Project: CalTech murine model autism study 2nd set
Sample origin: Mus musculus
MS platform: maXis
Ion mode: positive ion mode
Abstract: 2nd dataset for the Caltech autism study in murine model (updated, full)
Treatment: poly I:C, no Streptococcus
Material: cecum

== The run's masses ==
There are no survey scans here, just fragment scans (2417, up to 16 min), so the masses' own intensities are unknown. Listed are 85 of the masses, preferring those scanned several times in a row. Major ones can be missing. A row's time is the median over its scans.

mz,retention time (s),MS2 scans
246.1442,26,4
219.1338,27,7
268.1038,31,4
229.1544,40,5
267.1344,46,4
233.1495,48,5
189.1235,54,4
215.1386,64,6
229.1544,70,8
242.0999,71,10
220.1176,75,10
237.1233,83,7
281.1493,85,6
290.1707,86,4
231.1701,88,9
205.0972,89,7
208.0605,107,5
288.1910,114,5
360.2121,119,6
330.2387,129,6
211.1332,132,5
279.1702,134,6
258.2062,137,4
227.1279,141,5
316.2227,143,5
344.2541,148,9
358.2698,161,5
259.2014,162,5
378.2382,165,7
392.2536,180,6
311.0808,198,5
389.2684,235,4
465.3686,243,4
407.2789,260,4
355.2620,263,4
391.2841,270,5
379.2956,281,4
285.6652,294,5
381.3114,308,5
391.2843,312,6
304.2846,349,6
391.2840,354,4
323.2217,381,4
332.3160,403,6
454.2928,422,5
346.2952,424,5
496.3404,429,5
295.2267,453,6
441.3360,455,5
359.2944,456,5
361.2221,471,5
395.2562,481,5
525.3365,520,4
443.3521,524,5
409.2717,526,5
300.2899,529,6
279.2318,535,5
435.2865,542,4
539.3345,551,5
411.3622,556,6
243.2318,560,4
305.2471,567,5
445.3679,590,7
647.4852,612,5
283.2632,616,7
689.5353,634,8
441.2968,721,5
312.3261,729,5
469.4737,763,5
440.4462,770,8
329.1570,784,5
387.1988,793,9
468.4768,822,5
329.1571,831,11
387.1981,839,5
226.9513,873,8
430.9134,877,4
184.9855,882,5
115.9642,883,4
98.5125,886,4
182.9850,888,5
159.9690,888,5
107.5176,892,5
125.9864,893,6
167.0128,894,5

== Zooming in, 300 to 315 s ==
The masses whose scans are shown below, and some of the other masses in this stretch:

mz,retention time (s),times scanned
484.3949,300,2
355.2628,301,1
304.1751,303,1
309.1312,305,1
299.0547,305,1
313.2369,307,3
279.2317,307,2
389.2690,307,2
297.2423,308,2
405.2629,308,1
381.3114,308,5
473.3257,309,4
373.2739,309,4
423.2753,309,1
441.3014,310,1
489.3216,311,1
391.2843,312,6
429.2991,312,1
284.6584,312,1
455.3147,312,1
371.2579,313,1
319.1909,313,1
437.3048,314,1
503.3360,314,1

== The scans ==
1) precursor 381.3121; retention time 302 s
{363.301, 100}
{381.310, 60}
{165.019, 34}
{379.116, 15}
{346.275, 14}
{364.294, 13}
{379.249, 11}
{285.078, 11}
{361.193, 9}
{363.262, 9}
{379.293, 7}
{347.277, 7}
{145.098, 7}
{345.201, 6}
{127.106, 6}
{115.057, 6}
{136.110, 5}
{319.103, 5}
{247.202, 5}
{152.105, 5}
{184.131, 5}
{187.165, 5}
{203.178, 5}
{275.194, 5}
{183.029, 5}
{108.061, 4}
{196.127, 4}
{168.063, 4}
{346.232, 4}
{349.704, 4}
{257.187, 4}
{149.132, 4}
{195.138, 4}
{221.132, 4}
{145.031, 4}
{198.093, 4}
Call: Best ion formula, uncertain: C22H41N2O3+. This scan alone may not settle the call.
Peak assignments:
  m/z 145.098 C6H13N2O2+
  m/z 149.132 C11H17+
  m/z 203.178 C15H23+ (loss of C7H18N2O3)
  m/z 247.202 C12H27N2O3+ (loss of C10H14)
  m/z 346.275 C22H36NO2+ (loss of H2O + NH3)
  m/z 363.301 C22H39N2O2+ (loss of H2O)
  m/z 381.310 C22H41N2O3+ precursor

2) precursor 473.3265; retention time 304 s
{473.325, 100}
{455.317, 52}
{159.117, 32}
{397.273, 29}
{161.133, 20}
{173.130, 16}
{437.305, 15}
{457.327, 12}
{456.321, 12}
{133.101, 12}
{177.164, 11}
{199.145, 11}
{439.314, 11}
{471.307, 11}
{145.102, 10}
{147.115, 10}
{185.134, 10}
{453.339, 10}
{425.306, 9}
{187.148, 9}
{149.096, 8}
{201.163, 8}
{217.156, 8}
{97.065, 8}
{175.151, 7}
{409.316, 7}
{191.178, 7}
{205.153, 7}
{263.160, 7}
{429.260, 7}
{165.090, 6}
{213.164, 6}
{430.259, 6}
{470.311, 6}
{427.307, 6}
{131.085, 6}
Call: Likely formula C29H44O5 ([M+H]+, ion C29H45O5+). This scan alone may not settle the call.
Peak assignments:
  m/z 97.065 C6H9O+
  m/z 131.085 C10H11+
  m/z 133.101 C10H13+
  m/z 145.102 C11H13+
  m/z 149.096 C10H13O+
  m/z 159.117 C12H15+
  m/z 161.133 C12H17+
  m/z 165.090 C10H13O2+
  m/z 177.164 C13H21+
  m/z 187.148 C14H19+
  m/z 213.164 C16H21+
  m/z 397.273 C26H37O3+ (loss of C3H8O2)
  m/z 425.306 C28H41O3+ (loss of CH4O2)
  m/z 437.305 C29H41O3+ (loss of 2 H2O)
  m/z 455.317 C29H43O4+ (loss of H2O)
  m/z 473.325 C29H45O5+ precursor

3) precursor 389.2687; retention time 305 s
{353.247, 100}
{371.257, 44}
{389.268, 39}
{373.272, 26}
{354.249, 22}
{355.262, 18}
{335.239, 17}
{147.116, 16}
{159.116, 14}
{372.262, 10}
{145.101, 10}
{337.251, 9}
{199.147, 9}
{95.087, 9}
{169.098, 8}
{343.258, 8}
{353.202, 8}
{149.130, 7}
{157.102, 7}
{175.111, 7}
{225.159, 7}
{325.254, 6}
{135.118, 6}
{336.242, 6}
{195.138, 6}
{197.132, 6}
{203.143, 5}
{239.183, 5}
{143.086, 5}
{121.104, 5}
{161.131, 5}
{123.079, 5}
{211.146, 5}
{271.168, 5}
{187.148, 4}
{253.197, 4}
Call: Composition C24H37O4+; not identified further. Likely class: Steroids and steroid derivatives. This scan alone may not settle the call.
Peak assignments:
  m/z 135.118 C10H15+
  m/z 143.086 C11H11+
  m/z 145.101 C11H13+
  m/z 147.116 C11H15+
  m/z 157.102 C12H13+
  m/z 159.116 C12H15+
  m/z 175.111 C12H15O+
  m/z 187.148 C14H19+
  m/z 195.138 C12H19O2+ (loss of C12H18O2)
  m/z 197.132 C15H17+ (loss of C9H20O4)
  m/z 203.143 C14H19O+ (loss of C10H18O3)
  m/z 325.254 C23H33O+ (loss of CH2O2 + H2O)
  m/z 353.247 C24H33O2+ (loss of 2 H2O)
  m/z 371.257 C24H35O3+ (loss of H2O)
  m/z 389.268 C24H37O4+ precursor
Ranked candidates:
  3,12-Diketocholanic acid, CC(CCC(=O)O)C1CCC2C3CCC4CC(=O)CCC4(C)C3CC(=O)C12C as [M+H]+, p=0.42
  CC(CCC(=O)O)C1CCC2C3C(O)C(O)C4CC(O)CCC4(C)C3CC(O)C12C as [M+H-2H2O]+, p=0.06
  3,7-Diketocholanic acid, CC(CCC(=O)O)C1CCC2C3C(=O)CC4CC(=O)CCC4(C)C3CCC12C as [M+H]+, p=0.04
  3beta,7alpha,12alpha-Trihydroxychol-5-en-24-oic Acid, CC(CCC(=O)O)C1CCC2C3C(O)C=C4CC(O)CCC4(C)C3CC(O)C12C as [M+H-H2O]+, p=0.03
  not listed, p=0.45

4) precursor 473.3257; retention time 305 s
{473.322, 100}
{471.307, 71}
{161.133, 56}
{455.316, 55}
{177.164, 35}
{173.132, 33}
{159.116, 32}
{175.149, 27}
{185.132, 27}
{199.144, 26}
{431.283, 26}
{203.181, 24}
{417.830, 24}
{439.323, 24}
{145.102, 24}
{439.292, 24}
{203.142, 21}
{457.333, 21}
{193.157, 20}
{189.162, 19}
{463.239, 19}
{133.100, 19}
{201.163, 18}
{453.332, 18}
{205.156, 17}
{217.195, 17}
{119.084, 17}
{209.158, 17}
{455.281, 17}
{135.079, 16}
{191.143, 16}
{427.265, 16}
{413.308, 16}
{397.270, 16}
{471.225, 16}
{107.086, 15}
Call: Mass differences fit H2O to 455.316. By mass alone: 173.132 C13H17+, 161.133 C12H17+.

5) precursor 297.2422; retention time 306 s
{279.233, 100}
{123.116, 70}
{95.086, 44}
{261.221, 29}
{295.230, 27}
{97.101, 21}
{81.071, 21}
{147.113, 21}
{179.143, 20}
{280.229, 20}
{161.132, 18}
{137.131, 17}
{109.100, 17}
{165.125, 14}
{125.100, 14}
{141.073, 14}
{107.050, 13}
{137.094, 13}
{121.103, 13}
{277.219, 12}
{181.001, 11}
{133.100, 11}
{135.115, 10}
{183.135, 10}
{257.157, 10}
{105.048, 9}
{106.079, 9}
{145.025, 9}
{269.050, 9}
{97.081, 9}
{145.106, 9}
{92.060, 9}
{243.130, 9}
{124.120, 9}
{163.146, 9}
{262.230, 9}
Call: Composition C18H33O3+; not identified further.

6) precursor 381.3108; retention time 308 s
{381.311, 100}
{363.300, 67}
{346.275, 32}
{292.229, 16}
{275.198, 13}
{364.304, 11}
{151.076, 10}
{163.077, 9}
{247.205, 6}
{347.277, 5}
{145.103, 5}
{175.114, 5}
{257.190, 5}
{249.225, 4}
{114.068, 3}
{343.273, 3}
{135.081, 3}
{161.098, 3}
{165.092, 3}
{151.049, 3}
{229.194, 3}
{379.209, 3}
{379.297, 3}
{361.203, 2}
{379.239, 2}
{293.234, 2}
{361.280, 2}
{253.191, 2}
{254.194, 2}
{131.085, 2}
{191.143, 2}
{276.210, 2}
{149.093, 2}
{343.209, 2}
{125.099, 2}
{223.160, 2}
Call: Best ion formula, uncertain: C22H41N2O3+.
Peak assignments:
  m/z 135.081 C9H11O+
  m/z 151.076 C9H11O2+
  m/z 247.205 C17H27O+ (loss of C5H14N2O2)
  m/z 346.275 C22H36NO2+ (loss of H2O + NH3)
  m/z 363.300 C22H39N2O2+ (loss of H2O)
  m/z 381.311 C22H41N2O3+ precursor

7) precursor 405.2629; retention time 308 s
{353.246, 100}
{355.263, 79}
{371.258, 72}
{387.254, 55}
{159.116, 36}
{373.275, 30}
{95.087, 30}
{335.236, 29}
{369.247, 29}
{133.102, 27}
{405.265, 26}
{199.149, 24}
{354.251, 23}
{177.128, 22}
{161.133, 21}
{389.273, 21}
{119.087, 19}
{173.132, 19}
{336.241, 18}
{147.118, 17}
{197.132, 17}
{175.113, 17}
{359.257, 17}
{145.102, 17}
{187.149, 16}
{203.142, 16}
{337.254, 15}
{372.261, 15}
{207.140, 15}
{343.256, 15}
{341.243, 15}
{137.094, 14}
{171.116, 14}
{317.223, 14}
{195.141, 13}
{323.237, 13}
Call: Composition C24H37O5+; not identified further.

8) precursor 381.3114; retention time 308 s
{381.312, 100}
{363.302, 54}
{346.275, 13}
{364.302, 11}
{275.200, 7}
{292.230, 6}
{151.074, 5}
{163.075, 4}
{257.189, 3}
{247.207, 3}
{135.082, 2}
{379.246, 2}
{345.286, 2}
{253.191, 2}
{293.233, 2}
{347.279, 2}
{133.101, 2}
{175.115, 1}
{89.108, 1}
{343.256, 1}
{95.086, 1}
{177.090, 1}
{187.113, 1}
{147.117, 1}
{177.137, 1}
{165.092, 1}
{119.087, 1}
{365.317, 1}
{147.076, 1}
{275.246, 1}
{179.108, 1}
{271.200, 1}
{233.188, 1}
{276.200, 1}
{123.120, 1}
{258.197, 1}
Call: Best ion formula, uncertain: C22H41N2O3+. This scan alone may not settle the call.

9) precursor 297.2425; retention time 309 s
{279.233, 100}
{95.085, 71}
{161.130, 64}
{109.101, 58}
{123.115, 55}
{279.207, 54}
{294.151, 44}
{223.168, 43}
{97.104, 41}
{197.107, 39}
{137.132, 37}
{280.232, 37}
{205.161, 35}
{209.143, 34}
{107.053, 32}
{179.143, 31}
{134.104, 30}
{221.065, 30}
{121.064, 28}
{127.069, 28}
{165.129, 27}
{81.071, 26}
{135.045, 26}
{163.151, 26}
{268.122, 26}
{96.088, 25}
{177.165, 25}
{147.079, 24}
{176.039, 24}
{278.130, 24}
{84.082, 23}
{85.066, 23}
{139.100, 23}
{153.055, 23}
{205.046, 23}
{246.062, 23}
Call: Mass differences fit H2O to 279.233. By mass alone: 137.132 C10H17+, 109.101 C8H13+.

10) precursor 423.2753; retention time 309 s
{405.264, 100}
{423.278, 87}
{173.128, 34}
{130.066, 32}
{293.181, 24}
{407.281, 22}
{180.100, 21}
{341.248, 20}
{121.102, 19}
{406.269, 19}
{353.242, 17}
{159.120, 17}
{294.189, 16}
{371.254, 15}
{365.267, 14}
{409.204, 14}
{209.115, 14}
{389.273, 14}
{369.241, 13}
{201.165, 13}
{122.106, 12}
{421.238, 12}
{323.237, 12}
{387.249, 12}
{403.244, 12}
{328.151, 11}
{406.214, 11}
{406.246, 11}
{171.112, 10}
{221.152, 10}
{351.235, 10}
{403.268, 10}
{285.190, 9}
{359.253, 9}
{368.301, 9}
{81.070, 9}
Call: Mass differences fit H2O to 405.264. By mass alone: 173.128 C8H17N2O2+, 81.070 C6H9+.

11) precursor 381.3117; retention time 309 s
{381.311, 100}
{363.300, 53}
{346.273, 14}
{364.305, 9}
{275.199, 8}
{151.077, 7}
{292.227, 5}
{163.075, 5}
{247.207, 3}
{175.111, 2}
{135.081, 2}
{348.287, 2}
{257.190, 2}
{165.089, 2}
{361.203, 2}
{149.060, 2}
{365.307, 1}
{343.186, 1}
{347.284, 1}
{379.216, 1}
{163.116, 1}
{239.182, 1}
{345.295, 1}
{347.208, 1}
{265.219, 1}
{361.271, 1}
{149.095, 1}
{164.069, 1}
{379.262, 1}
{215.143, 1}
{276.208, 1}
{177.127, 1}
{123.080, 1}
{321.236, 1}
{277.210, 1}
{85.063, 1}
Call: Best ion formula, uncertain: C22H41N2O3+.
Peak assignments:
  m/z 135.081 C9H11O+
  m/z 163.075 C10H11O2+
  m/z 175.111 C12H15O+
  m/z 292.227 C18H30NO2+ (loss of C4H11NO)
  m/z 363.300 C22H39N2O2+ (loss of H2O)
  m/z 381.311 C22H41N2O3+ precursor

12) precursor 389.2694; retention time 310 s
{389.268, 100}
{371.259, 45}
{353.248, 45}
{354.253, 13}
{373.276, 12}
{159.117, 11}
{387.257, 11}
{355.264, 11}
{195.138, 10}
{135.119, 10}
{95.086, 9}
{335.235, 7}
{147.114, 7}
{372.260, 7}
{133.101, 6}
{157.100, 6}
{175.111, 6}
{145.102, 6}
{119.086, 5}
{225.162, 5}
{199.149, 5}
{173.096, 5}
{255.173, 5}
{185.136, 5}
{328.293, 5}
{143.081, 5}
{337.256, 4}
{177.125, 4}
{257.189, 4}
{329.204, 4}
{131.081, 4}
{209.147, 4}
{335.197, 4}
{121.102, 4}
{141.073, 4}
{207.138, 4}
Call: Composition C24H37O4+; not identified further.
Peak assignments:
  m/z 95.086 C7H11+
  m/z 119.086 C9H11+
  m/z 121.102 C9H13+
  m/z 133.101 C10H13+
  m/z 145.102 C11H13+
  m/z 157.100 C12H13+
  m/z 159.117 C12H15+
  m/z 173.096 C12H13O+
  m/z 195.138 C12H19O2+ (loss of C12H18O2)
  m/z 199.149 C15H19+ (loss of C9H18O4)
  m/z 207.138 C13H19O2+ (loss of C11H18O2)
  m/z 255.173 C18H23O+ (loss of C6H14O3)
  m/z 257.189 C18H25O+ (loss of C6H12O3)
  m/z 353.248 C24H33O2+ (loss of 2 H2O)
  m/z 371.259 C24H35O3+ (loss of H2O)
  m/z 389.268 C24H37O4+ precursor
Ranked candidates for C24H36O4 [M+H]+:
  3,12-Diketocholanic acid, CC(CCC(=O)O)C1CCC2C3CCC4CC(=O)CCC4(C)C3CC(=O)C12C, p=0.11
  3,7-Diketocholanic acid, CC(CCC(=O)O)C1CCC2C3C(=O)CC4CC(=O)CCC4(C)C3CCC12C, p=0.08
  3,6-Diketocholanic acid, CC(CCC(=O)O)C1CCC2C3CC(=O)C4CC(=O)CCC4(C)C3CCC12C, p=0.03
  not listed, p=0.78

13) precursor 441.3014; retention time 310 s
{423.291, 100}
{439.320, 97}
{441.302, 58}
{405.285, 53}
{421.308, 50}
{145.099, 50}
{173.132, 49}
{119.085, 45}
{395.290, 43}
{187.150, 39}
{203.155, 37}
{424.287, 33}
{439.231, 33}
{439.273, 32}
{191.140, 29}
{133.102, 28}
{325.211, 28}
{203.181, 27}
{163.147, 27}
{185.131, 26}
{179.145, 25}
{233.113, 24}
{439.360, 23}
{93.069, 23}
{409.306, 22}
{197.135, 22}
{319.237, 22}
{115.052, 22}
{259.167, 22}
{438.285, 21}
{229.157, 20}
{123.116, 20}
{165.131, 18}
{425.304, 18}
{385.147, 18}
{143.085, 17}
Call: Mass differences fit H2O to 423.291. By mass alone: 173.132 C13H17+, 119.085 C9H11+.

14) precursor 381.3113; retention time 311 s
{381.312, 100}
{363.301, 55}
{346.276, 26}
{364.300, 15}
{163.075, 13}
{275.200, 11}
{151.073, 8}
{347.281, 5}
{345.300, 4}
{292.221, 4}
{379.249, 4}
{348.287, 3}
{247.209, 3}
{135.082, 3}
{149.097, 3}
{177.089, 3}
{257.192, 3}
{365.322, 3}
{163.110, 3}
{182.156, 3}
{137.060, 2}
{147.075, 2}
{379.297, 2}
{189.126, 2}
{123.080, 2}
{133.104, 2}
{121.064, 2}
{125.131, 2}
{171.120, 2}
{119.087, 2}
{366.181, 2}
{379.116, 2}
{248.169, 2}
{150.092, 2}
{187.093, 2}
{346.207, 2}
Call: Best ion formula, uncertain: C22H41N2O3+. This scan alone may not settle the call.
Peak assignments:
  m/z 137.060 C8H9O2+
  m/z 149.097 C10H13O+
  m/z 163.075 C10H11O2+
  m/z 363.301 C22H39N2O2+ (loss of H2O)
  m/z 381.312 C22H41N2O3+ precursor

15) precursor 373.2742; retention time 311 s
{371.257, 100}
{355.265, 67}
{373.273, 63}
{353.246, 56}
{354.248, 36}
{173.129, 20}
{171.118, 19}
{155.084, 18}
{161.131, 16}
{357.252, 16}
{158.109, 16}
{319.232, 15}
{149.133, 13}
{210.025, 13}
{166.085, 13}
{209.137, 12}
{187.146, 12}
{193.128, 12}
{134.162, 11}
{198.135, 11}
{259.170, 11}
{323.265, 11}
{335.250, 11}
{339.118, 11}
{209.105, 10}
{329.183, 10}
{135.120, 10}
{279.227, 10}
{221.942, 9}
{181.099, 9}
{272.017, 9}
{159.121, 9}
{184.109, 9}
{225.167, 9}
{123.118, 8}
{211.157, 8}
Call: Best ion formula, uncertain: C24H37O3+.

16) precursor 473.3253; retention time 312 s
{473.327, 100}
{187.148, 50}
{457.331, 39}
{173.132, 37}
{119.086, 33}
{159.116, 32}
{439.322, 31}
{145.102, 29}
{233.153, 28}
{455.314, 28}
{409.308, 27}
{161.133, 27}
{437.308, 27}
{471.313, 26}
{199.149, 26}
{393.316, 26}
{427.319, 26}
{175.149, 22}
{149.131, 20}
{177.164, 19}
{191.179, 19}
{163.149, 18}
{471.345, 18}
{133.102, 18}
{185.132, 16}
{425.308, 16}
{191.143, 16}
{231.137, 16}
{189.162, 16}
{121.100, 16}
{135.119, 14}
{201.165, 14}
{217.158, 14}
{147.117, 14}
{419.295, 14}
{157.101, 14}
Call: Composition C29H45O5+; not identified further.
Peak assignments:
  m/z 119.086 C9H11+
  m/z 133.102 C10H13+
  m/z 145.102 C11H13+
  m/z 147.117 C11H15+
  m/z 157.101 C12H13+
  m/z 159.116 C12H15+
  m/z 161.133 C12H17+
  m/z 163.149 C12H19+
  m/z 173.132 C13H17+
  m/z 177.164 C13H21+
  m/z 185.132 C14H17+
  m/z 187.148 C14H19+
  m/z 191.143 C13H19O+
  m/z 191.179 C14H23+
  m/z 199.149 C15H19+
  m/z 217.158 C15H21O+
  m/z 231.137 C15H19O2+
  m/z 233.153 C15H21O2+
  m/z 393.316 C28H41O+ (loss of CH4O4)
  m/z 419.295 C29H39O2+ (loss of 3 H2O)
  m/z 427.319 C28H43O3+ (loss of CH2O2)
  m/z 455.314 C29H43O4+ (loss of H2O)
  m/z 473.327 C29H45O5+ precursor

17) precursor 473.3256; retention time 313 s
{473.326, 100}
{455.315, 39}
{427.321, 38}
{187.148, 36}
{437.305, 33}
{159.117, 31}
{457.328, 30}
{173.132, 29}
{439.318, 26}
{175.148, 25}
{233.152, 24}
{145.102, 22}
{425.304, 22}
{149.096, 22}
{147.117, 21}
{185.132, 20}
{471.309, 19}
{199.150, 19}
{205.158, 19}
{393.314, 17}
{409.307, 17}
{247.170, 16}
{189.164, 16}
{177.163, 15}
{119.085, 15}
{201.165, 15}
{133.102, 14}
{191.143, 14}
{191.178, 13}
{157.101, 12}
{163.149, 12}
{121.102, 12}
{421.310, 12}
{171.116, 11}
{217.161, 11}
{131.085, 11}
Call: Likely formula C29H44O5 ([M+H]+, ion C29H45O5+).
Peak assignments:
  m/z 119.085 C9H11+
  m/z 121.102 C9H13+
  m/z 131.085 C10H11+
  m/z 133.102 C10H13+
  m/z 145.102 C11H13+
  m/z 147.117 C11H15+
  m/z 149.096 C10H13O+
  m/z 157.101 C12H13+
  m/z 159.117 C12H15+
  m/z 163.149 C12H19+
  m/z 171.116 C13H15+
  m/z 173.132 C13H17+
  m/z 175.148 C13H19+
  m/z 185.132 C14H17+
  m/z 187.148 C14H19+
  m/z 189.164 C14H21+
  m/z 191.143 C13H19O+
  m/z 205.158 C14H21O+
  m/z 247.170 C16H23O2+
  m/z 393.314 C28H41O+ (loss of CH4O4)
  m/z 425.304 C28H41O3+ (loss of CH4O2)
  m/z 427.321 C28H43O3+ (loss of CH2O2)
  m/z 437.305 C29H41O3+ (loss of 2 H2O)
  m/z 455.315 C29H43O4+ (loss of H2O)
  m/z 473.326 C29H45O5+ precursor

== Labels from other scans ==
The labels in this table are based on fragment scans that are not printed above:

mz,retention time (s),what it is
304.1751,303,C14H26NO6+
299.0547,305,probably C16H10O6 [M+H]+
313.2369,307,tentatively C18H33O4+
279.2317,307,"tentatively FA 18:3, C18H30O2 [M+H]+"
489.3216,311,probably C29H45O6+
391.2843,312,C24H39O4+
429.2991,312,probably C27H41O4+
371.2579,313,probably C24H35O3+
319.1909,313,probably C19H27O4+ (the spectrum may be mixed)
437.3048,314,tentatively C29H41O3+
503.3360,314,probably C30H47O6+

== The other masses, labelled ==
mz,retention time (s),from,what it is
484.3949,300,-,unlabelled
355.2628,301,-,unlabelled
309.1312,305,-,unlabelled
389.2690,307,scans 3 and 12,probably C24H37O4+
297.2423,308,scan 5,probably C18H33O3+
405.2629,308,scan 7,probably C24H37O5+
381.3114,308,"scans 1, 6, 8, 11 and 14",tentatively C22H41N2O3+
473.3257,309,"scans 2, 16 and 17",probably C29H44O5 [M+H]+
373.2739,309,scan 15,tentatively C24H37O3+
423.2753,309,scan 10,unlabelled
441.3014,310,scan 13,unlabelled
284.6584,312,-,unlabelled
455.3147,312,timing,probably [M+H-H2O]+ of the molecule that gives 473.3257 (C29H44O5)

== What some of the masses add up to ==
- At 309 s, 2 masses probably come from one molecule, C29H44O5: 473.3257 [M+H]+ and 455.3147 [M+H-H2O]+.